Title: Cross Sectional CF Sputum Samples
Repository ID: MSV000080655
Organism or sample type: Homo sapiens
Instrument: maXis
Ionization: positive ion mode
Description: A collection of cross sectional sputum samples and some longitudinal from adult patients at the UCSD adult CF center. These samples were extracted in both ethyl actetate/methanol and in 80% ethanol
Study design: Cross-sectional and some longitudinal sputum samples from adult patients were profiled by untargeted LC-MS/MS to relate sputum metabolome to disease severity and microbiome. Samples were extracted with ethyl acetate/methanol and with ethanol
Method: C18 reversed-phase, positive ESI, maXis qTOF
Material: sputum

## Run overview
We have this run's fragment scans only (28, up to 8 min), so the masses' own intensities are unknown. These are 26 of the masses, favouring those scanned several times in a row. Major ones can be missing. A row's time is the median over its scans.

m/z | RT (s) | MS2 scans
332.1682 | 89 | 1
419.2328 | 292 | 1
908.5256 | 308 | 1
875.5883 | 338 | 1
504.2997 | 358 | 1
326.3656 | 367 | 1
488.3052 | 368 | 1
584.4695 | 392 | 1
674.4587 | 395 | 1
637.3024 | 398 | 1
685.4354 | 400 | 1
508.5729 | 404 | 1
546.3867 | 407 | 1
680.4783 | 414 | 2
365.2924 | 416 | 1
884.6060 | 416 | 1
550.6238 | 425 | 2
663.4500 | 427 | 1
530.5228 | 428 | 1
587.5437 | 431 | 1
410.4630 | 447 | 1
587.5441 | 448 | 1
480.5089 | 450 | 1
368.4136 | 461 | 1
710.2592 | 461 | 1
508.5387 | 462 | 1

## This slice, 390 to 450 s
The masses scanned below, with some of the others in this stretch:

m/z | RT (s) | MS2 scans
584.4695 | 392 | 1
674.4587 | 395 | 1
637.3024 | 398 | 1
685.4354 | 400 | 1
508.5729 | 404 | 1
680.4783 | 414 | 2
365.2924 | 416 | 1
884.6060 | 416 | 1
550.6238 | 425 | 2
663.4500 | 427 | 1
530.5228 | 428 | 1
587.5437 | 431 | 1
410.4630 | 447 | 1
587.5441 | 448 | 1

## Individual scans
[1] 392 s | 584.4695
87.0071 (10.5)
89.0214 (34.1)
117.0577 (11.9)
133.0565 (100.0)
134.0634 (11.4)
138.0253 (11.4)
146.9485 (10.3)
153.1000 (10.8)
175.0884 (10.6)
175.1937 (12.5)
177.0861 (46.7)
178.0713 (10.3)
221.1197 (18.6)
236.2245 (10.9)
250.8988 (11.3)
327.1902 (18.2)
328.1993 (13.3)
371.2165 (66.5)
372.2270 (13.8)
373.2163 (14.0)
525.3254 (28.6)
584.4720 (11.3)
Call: Low-mass fragments fit 87.0071 C3H3O3+. No confident formula. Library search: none.

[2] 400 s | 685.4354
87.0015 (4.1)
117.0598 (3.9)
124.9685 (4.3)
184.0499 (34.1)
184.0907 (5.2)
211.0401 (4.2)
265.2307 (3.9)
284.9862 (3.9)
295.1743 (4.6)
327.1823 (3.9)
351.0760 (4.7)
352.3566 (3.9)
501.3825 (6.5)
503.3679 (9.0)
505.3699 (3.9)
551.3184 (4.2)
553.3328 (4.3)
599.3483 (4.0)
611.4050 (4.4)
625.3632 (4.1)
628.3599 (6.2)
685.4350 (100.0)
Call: Best ion formula, uncertain: C42H63NaO4P+. Another ion of the same compound would help confirm this.

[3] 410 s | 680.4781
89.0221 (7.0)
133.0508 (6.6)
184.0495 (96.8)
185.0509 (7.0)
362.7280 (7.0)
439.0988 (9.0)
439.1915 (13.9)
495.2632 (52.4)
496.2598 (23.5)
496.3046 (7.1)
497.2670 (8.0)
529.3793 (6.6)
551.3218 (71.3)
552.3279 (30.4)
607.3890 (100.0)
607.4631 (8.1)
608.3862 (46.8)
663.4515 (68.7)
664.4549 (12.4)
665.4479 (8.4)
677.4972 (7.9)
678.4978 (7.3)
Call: Best ion formula, uncertain: C42H67NO4P+. (p = 0.56).
Peak formulas, by exact mass:
- m/z 663.4515 C42H64O4P+ loss of NH3
- m/z 608.3862 C37H55NO4P+ loss of C5H12
- m/z 607.3890 C38H56O4P+ loss of C4H11N
- m/z 496.2598 C29H39NO4P+ loss of C13H28
- m/z 495.2632 C30H40O4P+ loss of C12H27N

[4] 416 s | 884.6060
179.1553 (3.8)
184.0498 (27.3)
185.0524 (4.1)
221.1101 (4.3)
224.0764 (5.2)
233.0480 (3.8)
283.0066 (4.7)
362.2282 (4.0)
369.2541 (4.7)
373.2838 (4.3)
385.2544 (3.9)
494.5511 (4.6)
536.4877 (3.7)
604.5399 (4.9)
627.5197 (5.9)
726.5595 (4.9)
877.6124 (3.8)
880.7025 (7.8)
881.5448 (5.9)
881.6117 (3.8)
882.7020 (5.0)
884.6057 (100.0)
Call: Tentatively the lipid Hex2Cer 34:1;O2 (C46H87NO13, [M+Na]+). Another ion of the same compound would help confirm this. (p = 0.68).
Peak formulas, by exact mass:
- m/z 884.6057 precursor
- m/z 362.2282 C19H33NNaO4+
- m/z 224.0764 C7H14NO7+

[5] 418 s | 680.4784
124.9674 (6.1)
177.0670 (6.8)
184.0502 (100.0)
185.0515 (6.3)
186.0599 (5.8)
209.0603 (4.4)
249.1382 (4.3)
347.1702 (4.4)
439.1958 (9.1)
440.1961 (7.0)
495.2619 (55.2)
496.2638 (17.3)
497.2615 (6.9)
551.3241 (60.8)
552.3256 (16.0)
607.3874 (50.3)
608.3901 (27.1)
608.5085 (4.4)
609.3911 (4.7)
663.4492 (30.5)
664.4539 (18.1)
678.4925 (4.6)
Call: Best ion formula, uncertain: C42H67NO4P+. A better scan would help confirm this.

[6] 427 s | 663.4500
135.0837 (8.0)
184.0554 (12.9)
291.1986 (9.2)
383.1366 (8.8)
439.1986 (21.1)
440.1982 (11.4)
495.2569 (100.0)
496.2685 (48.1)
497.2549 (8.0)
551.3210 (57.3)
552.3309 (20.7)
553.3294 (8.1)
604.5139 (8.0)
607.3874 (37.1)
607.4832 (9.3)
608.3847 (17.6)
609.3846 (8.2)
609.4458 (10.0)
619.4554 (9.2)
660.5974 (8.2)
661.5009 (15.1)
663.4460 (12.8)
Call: Composition C42H64O4P+; not identified further. A better scan would help confirm this. Much of the strong signal is not assigned to this ion.

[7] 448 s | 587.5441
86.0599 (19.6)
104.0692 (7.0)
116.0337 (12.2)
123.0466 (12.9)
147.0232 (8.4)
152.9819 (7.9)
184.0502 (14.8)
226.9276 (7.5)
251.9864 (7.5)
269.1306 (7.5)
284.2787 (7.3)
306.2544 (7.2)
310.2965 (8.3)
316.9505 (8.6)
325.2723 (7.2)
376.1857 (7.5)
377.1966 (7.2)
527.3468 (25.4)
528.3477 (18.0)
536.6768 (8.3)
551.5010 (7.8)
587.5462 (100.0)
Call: Low-mass fragments fit 116.0337 C4H6NO3+, 86.0599 C4H8NO+. No confident formula. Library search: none.

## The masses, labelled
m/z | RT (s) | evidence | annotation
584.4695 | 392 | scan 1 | no label
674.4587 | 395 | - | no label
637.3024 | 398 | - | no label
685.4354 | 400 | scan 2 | tentatively C42H63NaO4P+
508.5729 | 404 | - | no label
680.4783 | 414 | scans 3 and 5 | tentatively C42H67NO4P+
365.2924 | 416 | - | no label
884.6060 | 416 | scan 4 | tentatively Hex2Cer 34:1;O2, C46H87NO13 [M+Na]+
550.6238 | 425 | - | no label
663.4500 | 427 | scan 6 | probably C42H64O4P+ (the spectrum may be mixed)
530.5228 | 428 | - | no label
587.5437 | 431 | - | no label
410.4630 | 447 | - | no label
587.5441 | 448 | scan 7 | no label